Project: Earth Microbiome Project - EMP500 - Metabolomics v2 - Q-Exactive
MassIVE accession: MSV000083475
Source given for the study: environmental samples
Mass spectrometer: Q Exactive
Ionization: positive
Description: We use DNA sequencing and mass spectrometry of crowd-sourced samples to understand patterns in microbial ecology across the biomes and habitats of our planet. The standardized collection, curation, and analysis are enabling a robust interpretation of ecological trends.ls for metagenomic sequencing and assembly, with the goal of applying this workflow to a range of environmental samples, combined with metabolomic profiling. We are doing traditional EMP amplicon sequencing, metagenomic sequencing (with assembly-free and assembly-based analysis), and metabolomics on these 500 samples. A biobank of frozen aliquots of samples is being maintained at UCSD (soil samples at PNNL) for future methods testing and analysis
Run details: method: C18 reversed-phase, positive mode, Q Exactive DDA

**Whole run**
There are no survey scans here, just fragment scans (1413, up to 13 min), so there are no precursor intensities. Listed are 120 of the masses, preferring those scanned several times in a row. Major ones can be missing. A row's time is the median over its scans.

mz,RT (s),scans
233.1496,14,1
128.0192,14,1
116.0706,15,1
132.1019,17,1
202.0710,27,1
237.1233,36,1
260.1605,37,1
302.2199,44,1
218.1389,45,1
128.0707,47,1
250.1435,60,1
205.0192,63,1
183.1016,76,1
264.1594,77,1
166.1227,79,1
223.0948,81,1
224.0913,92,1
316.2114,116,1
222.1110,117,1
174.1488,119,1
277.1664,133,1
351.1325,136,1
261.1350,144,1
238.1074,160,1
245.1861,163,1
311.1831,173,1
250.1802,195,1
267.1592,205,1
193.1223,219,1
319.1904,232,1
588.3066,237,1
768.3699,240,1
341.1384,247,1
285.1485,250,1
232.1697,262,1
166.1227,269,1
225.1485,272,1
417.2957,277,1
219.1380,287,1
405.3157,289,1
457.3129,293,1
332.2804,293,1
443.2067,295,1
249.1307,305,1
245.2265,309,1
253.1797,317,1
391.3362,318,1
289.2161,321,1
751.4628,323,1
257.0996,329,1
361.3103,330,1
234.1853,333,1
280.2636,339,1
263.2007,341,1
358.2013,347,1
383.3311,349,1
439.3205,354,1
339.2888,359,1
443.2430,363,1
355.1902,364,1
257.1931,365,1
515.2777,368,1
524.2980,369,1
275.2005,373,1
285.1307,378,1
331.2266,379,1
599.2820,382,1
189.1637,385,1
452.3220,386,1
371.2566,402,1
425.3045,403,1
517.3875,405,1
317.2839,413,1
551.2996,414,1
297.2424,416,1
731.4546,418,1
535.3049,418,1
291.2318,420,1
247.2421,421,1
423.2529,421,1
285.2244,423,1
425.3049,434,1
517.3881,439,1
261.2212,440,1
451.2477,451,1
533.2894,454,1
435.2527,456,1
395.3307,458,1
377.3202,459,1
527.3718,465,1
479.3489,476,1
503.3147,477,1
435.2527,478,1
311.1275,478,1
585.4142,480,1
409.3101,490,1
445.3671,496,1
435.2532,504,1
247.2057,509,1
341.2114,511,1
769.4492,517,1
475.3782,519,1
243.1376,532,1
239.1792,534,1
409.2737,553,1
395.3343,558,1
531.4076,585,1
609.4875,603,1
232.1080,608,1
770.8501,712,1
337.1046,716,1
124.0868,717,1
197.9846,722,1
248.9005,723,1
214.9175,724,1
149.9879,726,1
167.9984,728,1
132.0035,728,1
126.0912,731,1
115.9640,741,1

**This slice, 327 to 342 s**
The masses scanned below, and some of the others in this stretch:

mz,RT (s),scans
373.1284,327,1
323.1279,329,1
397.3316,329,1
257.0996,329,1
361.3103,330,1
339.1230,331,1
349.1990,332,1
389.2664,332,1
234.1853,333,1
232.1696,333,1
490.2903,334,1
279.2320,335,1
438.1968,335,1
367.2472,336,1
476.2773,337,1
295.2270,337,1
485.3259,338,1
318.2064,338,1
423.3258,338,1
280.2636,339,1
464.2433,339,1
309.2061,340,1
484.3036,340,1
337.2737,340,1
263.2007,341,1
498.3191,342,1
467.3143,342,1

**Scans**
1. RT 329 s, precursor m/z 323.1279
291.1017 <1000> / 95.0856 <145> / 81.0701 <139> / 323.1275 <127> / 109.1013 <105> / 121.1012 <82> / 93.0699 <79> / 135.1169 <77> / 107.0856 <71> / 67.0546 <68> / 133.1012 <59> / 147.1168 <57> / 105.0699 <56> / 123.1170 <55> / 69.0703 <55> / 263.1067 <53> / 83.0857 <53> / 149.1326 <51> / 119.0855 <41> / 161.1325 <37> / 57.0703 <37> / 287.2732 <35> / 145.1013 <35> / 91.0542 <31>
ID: Likely formula C20H18O4 ([M+H]+, ion C20H19O4+).
Annotated peaks: 67.0546: C5H7+ | 69.0703: C5H9+ | 81.0701: C6H9+ | 83.0857: C6H11+ | 93.0699: C7H9+ | 95.0856: C7H11+ | 105.0699: C8H9+ | 107.0856: C8H11+ | 109.1013: C8H13+ | 119.0855: C9H11+ | 263.1067: C18H15O2+ | 291.1017: C19H15O3+ | 323.1275: precursor

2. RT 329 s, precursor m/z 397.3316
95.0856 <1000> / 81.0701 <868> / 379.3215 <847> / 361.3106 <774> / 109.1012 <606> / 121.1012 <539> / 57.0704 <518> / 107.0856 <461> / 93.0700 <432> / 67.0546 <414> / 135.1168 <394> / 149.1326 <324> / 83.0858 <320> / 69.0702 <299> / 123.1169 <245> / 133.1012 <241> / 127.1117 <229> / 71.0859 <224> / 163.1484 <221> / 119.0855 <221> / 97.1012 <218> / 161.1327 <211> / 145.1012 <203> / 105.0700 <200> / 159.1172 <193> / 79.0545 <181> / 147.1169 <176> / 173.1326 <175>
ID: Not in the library, but it fragments like FA 20:2 offset by +88.0524 = +C4H8O2. Formula C24H44O4, [M+H]+. The formula is firmer than the structure.
Annotated peaks: 67.0546: C5H7+ | 79.0545: C6H7+ | 81.0701: C6H9+ | 83.0858: C6H11+ | 93.0700: C7H9+ | 95.0856: C7H11+ | 97.1012: C7H13+ | 105.0700: C8H9+ | 107.0856: C8H11+ | 109.1012: C8H13+ | 119.0855: C9H11+ | 123.1169: C9H15+ | 149.1326: C11H17+ | 161.1327: C12H17+ | 163.1484: C12H19+ | 361.3106: C24H41O2+ | 379.3215: C24H43O3+

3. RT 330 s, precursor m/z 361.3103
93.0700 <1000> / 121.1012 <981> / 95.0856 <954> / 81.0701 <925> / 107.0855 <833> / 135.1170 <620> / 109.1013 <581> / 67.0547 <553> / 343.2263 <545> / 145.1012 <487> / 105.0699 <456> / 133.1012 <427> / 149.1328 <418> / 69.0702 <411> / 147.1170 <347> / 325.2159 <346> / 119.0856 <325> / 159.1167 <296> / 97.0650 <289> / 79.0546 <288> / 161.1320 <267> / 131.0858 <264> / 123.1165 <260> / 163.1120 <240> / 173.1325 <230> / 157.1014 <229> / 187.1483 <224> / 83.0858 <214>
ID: Elutes with scan 2, and together they fit one molecule, C24H44O4, as [M+H]+ there and [M+H-2H2O]+ here. That would make the ion C24H41O2+.
Annotated peaks: 67.0547: C5H7+ | 69.0702: C5H9+ | 79.0546: C6H7+ | 81.0701: C6H9+ | 83.0858: C6H11+ | 93.0700: C7H9+ | 95.0856: C7H11+ | 97.0650: C6H9O+ | 105.0699: C8H9+ | 107.0855: C8H11+ | 109.1013: C8H13+ | 119.0856: C9H11+ | 123.1165: C9H15+ | 131.0858: C10H11+ | 149.1328: C11H17+ | 157.1014: C12H13+ | 161.1320: C12H17+ | 163.1120: C11H15O+ | 173.1325: C13H17+ | 187.1483: C14H19+

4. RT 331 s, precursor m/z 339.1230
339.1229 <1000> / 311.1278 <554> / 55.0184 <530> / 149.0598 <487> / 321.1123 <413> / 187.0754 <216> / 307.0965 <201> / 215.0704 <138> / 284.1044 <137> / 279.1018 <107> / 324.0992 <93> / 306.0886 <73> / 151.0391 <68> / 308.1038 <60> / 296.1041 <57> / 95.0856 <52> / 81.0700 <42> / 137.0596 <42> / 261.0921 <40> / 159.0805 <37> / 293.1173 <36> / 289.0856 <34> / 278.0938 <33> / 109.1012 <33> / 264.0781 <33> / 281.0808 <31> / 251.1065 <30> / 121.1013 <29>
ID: [M+H]+ of C20H18O5; a weak lead is COc1cc(-c2oc3c(OC)cc(C=CC=O)cc3c2C)ccc1O or something close to it.
Candidates for C20H18O5 [M+H]+, with the chance of each: COc1cc(-c2oc3c(OC)cc(C=CC=O)cc3c2C)ccc1O: 40% | other: 60%
Annotated peaks: 55.0184: C3H3O+ | 81.0700: C6H9+ | 95.0856: C7H11+ | 109.1012: C8H13+ | 137.0596: C8H9O2+ | 149.0598: C9H9O2+ | 151.0391: C8H7O3+ | 159.0805: C11H11O+ | 187.0754: C12H11O2+ | 215.0704: C13H11O3+ | 251.1065: C17H15O2+ | 279.1018: C18H15O3+ | 281.0808: C17H13O4+ | 284.1044: C17H16O4+• | 289.0856: C19H13O3+ | 293.1173: C19H17O3+ | 296.1041: C18H16O4+• | 306.0886: C19H14O4+• | 307.0965: C19H15O4+ | 308.1038: C19H16O4+• | 311.1278: C19H19O4+ | 321.1123: C20H17O4+ | 324.0992: C19H16O5+• | 339.1229: precursor

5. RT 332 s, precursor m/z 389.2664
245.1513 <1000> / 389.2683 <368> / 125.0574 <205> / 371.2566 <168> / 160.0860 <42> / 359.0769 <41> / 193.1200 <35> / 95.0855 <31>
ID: Mass differences fit H2O to 371.2566. Formula candidates: C22H38NaO4+, score 0.32. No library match.

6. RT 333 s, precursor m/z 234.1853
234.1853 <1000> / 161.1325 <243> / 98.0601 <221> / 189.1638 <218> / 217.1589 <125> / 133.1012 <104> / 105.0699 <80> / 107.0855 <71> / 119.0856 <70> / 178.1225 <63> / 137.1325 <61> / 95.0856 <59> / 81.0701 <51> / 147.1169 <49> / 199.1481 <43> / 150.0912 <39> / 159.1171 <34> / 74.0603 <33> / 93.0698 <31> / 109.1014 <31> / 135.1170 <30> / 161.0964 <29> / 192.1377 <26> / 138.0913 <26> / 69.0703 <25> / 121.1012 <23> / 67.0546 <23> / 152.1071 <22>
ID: Likely formula C15H23NO ([M+H]+, ion C15H24NO+).
Annotated peaks: 67.0546: C5H7+ | 69.0703: C5H9+ | 74.0603: C3H8NO+ | 81.0701: C6H9+ | 93.0698: C7H9+ | 95.0856: C7H11+ | 98.0601: C5H8NO+ | 105.0699: C8H9+ | 107.0855: C8H11+ | 109.1014: C8H13+ | 119.0856: C9H11+ | 137.1325: C10H17+ | 138.0913: C8H12NO+ | 150.0912: C9H12NO+ | 152.1071: C9H14NO+ | 161.0964: C11H13O+ | 161.1325: C12H17+ | 178.1225: C11H16NO+ | 189.1638: C14H21+ | 192.1377: C12H18NO+ | 199.1481: C15H19+ | 217.1589: C15H21O+ | 234.1853: precursor

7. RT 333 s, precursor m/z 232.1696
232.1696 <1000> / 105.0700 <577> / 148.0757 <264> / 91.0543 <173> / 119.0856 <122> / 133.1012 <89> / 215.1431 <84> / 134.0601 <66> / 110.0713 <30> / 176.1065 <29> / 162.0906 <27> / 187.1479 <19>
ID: Likely formula C15H21NO ([M+H]+, ion C15H22NO+).
Candidates for C15H21NO [M+H]+, with the chance of each: 5,5,8,8-tetramethyl-6,7-dihydronaphthalene-2-carboxamide, CC1(C)CCC(C)(C)c2cc(C(N)=O)ccc21: 33% | CC1CCC(C(C)C)c2cc(C(N)=O)ccc21 (in silico): 10% | other: 57%
Annotated peaks: 91.0543: C7H7+ | 105.0700: C8H9+ | 119.0856: C9H11+ | 134.0601: C8H8NO+ | 148.0757: C9H10NO+ | 162.0906: C10H12NO+ | 176.1065: C11H14NO+ | 215.1431: C15H19O+ | 232.1696: precursor

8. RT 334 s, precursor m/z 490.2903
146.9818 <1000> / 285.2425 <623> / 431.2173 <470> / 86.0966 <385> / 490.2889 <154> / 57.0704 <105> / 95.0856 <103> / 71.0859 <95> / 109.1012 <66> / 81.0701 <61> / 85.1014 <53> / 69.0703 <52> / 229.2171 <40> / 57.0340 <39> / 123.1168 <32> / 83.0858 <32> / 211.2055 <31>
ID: Tentatively the lipid LPC 14:0 (C22H46NO7P, [M+Na]+).
Annotated peaks: 57.0704: C4H9+ | 69.0703: C5H9+ | 71.0859: C5H11+ | 81.0701: C6H9+ | 85.1014: C6H13+ | 86.0966: C5H12N+ | 95.0856: C7H11+ | 109.1012: C8H13+ | 146.9818: C2H5NaO4P+ | 229.2171: C14H29O2+ | 285.2425: C17H33O3+ | 431.2173: C19H37NaO7P+ | 490.2889: precursor

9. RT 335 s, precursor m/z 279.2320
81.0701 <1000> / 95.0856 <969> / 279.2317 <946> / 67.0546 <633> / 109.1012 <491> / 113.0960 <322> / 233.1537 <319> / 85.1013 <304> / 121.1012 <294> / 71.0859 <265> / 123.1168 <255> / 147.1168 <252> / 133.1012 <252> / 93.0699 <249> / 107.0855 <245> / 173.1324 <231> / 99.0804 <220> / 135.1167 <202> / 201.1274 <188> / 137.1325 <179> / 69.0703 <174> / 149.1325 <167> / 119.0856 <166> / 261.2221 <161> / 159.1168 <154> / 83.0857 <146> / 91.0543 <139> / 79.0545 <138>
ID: The ion is C18H31O2+. Likely class: Fatty Acyls.
Annotated peaks: 67.0546: C5H7+ | 69.0703: C5H9+ | 71.0859: C5H11+ | 79.0545: C6H7+ | 81.0701: C6H9+ | 83.0857: C6H11+ | 85.1013: C6H13+ | 91.0543: C7H7+ | 93.0699: C7H9+ | 95.0856: C7H11+ | 99.0804: C6H11O+ | 107.0855: C8H11+ | 109.1012: C8H13+ | 113.0960: C7H13O+ | 119.0856: C9H11+ | 123.1168: C9H15+ | 137.1325: C10H17+ | 149.1325: C11H17+ | 261.2221: C18H29O+ | 279.2317: precursor

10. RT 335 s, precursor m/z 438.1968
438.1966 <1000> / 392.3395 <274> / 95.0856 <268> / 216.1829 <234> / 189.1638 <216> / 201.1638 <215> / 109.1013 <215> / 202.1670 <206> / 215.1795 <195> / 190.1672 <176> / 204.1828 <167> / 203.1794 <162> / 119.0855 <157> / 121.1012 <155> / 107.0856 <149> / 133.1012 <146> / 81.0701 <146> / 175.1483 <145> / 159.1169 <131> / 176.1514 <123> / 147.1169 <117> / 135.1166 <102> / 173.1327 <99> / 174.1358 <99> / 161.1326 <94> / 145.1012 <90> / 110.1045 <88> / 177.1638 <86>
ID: Ion formula probably C24H30NaO6+. What was isolated is the M+1 isotope of that ion.

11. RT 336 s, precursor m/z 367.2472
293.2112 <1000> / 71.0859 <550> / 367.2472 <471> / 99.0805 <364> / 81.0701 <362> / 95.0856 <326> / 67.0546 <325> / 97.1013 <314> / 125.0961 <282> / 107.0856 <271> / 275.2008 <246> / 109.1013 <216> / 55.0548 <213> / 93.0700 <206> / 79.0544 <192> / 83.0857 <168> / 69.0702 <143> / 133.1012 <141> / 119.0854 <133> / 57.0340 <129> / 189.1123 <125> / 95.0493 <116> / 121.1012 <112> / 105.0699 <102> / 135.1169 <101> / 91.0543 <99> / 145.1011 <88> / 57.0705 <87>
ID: The ion is C21H35O5+.
Annotated peaks: 55.0548: C4H7+ | 57.0340: C3H5O+ | 57.0705: C4H9+ | 67.0546: C5H7+ | 69.0702: C5H9+ | 71.0859: C5H11+ | 79.0544: C6H7+ | 81.0701: C6H9+ | 83.0857: C6H11+ | 91.0543: C7H7+ | 93.0700: C7H9+ | 95.0493: C6H7O+ | 95.0856: C7H11+ | 97.1013: C7H13+ | 99.0805: C6H11O+ | 105.0699: C8H9+ | 107.0856: C8H11+ | 109.1013: C8H13+ | 119.0854: C9H11+ | 125.0961: C8H13O+ | 189.1123: C9H17O4+ | 275.2008: C18H27O2+ | 293.2112: C18H29O3+ | 367.2472: precursor

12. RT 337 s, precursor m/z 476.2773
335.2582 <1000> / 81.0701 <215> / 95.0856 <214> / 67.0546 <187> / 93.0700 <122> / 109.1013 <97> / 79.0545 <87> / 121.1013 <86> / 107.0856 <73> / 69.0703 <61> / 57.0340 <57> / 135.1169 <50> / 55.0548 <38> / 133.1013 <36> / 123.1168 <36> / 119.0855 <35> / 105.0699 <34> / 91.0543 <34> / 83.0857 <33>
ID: Lipid: LPE 18:3 (C23H42NO7P, [M+H]+).
Annotated peaks: 57.0340: C3H5O+ | 67.0546: C5H7+ | 69.0703: C5H9+ | 79.0545: C6H7+ | 81.0701: C6H9+ | 93.0700: C7H9+ | 95.0856: C7H11+ | 107.0856: C8H11+ | 109.1013: C8H13+ | 335.2582: C21H35O3+

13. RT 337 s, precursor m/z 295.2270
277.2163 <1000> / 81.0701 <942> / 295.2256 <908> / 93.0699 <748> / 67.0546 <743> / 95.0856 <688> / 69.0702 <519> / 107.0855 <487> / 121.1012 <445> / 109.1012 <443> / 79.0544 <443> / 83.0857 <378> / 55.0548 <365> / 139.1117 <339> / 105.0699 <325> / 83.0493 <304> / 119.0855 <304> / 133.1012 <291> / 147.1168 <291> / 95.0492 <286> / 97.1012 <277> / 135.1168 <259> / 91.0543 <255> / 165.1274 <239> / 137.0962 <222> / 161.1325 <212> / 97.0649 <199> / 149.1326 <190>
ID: The ion is C18H31O3+.
Annotated peaks: 55.0548: C4H7+ | 67.0546: C5H7+ | 69.0702: C5H9+ | 79.0544: C6H7+ | 81.0701: C6H9+ | 83.0493: C5H7O+ | 83.0857: C6H11+ | 91.0543: C7H7+ | 93.0699: C7H9+ | 95.0492: C6H7O+ | 95.0856: C7H11+ | 97.0649: C6H9O+ | 97.1012: C7H13+ | 105.0699: C8H9+ | 107.0855: C8H11+ | 109.1012: C8H13+ | 119.0855: C9H11+ | 137.0962: C9H13O+ | 139.1117: C9H15O+ | 149.1326: C11H17+ | 161.1325: C12H17+ | 165.1274: C11H17O+ | 277.2163: C18H29O2+ | 295.2256: precursor

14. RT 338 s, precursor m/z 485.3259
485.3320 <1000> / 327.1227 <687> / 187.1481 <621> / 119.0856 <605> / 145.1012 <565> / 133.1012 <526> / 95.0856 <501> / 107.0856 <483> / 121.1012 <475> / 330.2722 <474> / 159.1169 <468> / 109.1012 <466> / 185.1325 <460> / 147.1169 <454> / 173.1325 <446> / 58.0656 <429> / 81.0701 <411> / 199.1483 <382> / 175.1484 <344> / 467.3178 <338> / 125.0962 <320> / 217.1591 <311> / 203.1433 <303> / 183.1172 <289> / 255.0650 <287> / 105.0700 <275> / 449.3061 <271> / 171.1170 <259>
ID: Small ions: 173.1325 C13H17+, 171.1170 C13H15+, 125.0962 C8H13O+, 119.0856 C9H11+, 109.1012 C8H13+, 107.0856 C8H11+, 105.0700 C8H9+, 95.0856 C7H11+, 81.0701 C6H9+. No confident formula. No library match.

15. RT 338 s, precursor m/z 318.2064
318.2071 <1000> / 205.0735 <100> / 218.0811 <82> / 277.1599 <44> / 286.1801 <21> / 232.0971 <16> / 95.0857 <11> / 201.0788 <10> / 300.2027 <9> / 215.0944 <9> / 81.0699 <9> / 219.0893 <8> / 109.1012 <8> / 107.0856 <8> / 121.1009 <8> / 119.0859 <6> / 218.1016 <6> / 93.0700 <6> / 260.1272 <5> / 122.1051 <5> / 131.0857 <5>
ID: The ion is C19H28NO3+. Likely class: Quinolines and derivatives.
Annotated peaks: 81.0699: C6H9+ | 93.0700: C7H9+ | 95.0857: C7H11+ | 107.0856: C8H11+ | 109.1012: C8H13+ | 119.0859: C9H11+ | 131.0857: C10H11+ | 205.0735: C11H11NO3+• | 218.0811: C12H12NO3+ | 232.0971: C13H14NO3+ | 260.1272: C15H18NO3+ | 286.1801: C18H24NO2+ | 318.2071: precursor

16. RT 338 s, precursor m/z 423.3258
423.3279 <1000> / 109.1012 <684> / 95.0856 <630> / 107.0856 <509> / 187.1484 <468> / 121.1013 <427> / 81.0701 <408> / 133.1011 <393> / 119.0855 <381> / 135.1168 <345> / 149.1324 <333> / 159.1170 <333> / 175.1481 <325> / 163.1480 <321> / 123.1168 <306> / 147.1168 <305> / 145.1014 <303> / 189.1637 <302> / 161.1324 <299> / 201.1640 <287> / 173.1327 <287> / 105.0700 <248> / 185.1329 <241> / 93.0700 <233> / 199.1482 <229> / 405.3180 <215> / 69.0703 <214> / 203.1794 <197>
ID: The ion is C29H43O2+. Likely class: Prenol lipids.
Annotated peaks: 69.0703: C5H9+ | 81.0701: C6H9+ | 93.0700: C7H9+ | 95.0856: C7H11+ | 105.0700: C8H9+ | 107.0856: C8H11+ | 109.1012: C8H13+ | 119.0855: C9H11+ | 123.1168: C9H15+ | 149.1324: C11H17+ | 161.1324: C12H17+ | 163.1480: C12H19+ | 173.1327: C13H17+ | 175.1481: C13H19+ | 185.1329: C14H17+ | 187.1484: C14H19+ | 189.1637: C14H21+ | 199.1482: C15H19+ | 201.1640: C15H21+ | 203.1794: C15H23+ | 423.3279: precursor

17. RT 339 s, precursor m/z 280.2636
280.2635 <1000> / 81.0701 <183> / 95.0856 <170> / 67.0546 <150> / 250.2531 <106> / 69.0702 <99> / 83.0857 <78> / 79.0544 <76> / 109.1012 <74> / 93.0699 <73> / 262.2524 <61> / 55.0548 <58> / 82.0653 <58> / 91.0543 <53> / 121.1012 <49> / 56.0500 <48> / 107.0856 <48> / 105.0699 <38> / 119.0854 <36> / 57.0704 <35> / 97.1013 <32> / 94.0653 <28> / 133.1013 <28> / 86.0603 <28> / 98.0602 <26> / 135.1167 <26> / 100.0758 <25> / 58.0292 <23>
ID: The ion is C18H34NO+.
Annotated peaks: 55.0548: C4H7+ | 56.0500: C3H6N+ | 57.0704: C4H9+ | 58.0292: C2H4NO+ | 67.0546: C5H7+ | 69.0702: C5H9+ | 79.0544: C6H7+ | 81.0701: C6H9+ | 82.0653: C5H8N+ | 83.0857: C6H11+ | 86.0603: C4H8NO+ | 91.0543: C7H7+ | 93.0699: C7H9+ | 94.0653: C6H8N+ | 95.0856: C7H11+ | 97.1013: C7H13+ | 98.0602: C5H8NO+ | 100.0758: C5H10NO+ | 105.0699: C8H9+ | 107.0856: C8H11+ | 109.1012: C8H13+ | 119.0854: C9H11+ | 250.2531: C17H32N+ | 262.2524: C18H32N+ | 280.2635: precursor

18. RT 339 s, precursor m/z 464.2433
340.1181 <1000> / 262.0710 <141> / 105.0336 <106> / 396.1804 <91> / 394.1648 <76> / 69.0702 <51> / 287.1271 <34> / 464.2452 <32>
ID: The ion is C28H34NO5+.
Annotated peaks: 69.0702: C5H9+ | 105.0336: C7H5O+ | 262.0710: C13H12NO5+ | 340.1181: C19H18NO5+ | 394.1648: C23H24NO5+ | 396.1804: C23H26NO5+ | 464.2452: precursor

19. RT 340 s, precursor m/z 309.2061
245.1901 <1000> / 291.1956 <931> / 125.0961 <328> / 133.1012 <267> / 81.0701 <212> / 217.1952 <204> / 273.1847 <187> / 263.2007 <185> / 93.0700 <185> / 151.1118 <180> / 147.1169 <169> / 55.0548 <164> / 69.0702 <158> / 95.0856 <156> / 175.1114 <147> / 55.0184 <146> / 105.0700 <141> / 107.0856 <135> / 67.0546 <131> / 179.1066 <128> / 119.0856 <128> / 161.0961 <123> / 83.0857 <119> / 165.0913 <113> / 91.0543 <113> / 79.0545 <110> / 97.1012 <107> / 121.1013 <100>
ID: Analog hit: FA 18:2;O3 | [M+H-2H2O]+ | delta +15.9949 | +O. Ion formula C18H29O4+. Probably an extra oxygen (hydroxylated or oxidized form); the site is not known. The formula is firmer than the structure.
Annotated peaks: 55.0184: C3H3O+ | 55.0548: C4H7+ | 67.0546: C5H7+ | 69.0702: C5H9+ | 79.0545: C6H7+ | 81.0701: C6H9+ | 83.0857: C6H11+ | 91.0543: C7H7+ | 93.0700: C7H9+ | 95.0856: C7H11+ | 97.1012: C7H13+ | 105.0700: C8H9+ | 107.0856: C8H11+ | 119.0856: C9H11+ | 125.0961: C8H13O+ | 151.1118: C10H15O+ | 161.0961: C11H13O+ | 165.0913: C10H13O2+ | 175.1114: C12H15O+ | 179.1066: C11H15O2+ | 245.1901: C17H25O+ | 263.2007: C17H27O2+ | 273.1847: C18H25O2+ | 291.1956: C18H27O3+

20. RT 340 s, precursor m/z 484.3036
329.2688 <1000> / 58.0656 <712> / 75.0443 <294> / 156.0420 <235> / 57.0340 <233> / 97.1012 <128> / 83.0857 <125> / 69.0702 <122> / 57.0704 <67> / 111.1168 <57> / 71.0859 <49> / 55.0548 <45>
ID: Tentatively the lipid CAR 20:5;O (C27H43NO5, [M+Na]+). Another ion of the same compound would help confirm this.
Annotated peaks: 55.0548: C4H7+ | 57.0340: C3H5O+ | 57.0704: C4H9+ | 58.0656: C3H8N+ | 69.0702: C5H9+ | 71.0859: C5H11+ | 75.0443: C3H7O2+ | 83.0857: C6H11+ | 97.1012: C7H13+ | 111.1168: C8H15+ | 156.0420: C8H7NNaO+ | 329.2688: C19H37O4+

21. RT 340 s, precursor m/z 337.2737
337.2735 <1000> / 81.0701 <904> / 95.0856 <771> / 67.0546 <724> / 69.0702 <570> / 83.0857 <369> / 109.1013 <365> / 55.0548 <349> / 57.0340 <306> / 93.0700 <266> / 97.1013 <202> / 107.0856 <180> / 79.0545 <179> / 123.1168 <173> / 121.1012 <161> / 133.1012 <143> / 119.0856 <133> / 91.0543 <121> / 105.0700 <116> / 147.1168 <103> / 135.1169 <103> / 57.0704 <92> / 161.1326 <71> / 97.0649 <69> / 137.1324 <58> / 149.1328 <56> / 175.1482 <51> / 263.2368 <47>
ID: Probably MG 18:2, C21H38O4, as [M+H-H2O]+.
Annotated peaks: 55.0548: C4H7+ | 57.0340: C3H5O+ | 57.0704: C4H9+ | 67.0546: C5H7+ | 69.0702: C5H9+ | 79.0545: C6H7+ | 81.0701: C6H9+ | 83.0857: C6H11+ | 91.0543: C7H7+ | 93.0700: C7H9+ | 95.0856: C7H11+ | 97.0649: C6H9O+ | 97.1013: C7H13+ | 105.0700: C8H9+ | 107.0856: C8H11+ | 109.1013: C8H13+ | 119.0856: C9H11+ | 123.1168: C9H15+ | 137.1324: C10H17+ | 149.1328: C11H17+ | 161.1326: C12H17+ | 175.1482: C13H19+ | 263.2368: C18H31O+ | 337.2735: precursor

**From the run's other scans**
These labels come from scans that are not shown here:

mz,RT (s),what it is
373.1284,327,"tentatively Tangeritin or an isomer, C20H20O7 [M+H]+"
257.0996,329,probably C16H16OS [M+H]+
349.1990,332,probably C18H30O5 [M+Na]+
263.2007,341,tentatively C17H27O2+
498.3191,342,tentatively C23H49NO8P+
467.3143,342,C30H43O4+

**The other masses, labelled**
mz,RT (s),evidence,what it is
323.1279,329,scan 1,probably C20H18O4 [M+H]+
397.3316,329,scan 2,probably C24H44O4 [M+H]+
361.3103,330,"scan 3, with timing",probably [M+H-2H2O]+ of the molecule that gives 397.3316 (C24H44O4)
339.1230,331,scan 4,"tentatively COc1cc(-c2oc3c(OC)cc(C=CC=O)cc3c2C)ccc1O or an isomer, C20H18O5 [M+H]+"
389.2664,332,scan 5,no label
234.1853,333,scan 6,probably C15H23NO [M+H]+
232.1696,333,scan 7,probably C15H21NO [M+H]+
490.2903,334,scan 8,"tentatively LPC 14:0, C22H46NO7P [M+Na]+"
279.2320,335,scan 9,C18H31O2+
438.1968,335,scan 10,perhaps an isotope peak of C24H30NaO6+
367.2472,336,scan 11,C21H35O5+
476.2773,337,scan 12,"LPE 18:3, C23H42NO7P [M+H]+"
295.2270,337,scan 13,C18H31O3+
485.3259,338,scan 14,no label
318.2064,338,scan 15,C19H28NO3+
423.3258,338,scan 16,C29H43O2+
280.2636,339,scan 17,C18H34NO+
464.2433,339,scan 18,C28H34NO5+
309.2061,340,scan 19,C18H29O4+
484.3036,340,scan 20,"tentatively CAR 20:5;O, C27H43NO5 [M+Na]+"
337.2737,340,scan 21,"likely MG 18:2, C21H38O4 [M+H-H2O]+"

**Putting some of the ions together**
- At 329 s, 2 masses probably come from one molecule, C24H44O4: 397.3316 [M+H]+ and 361.3103 [M+H-2H2O]+.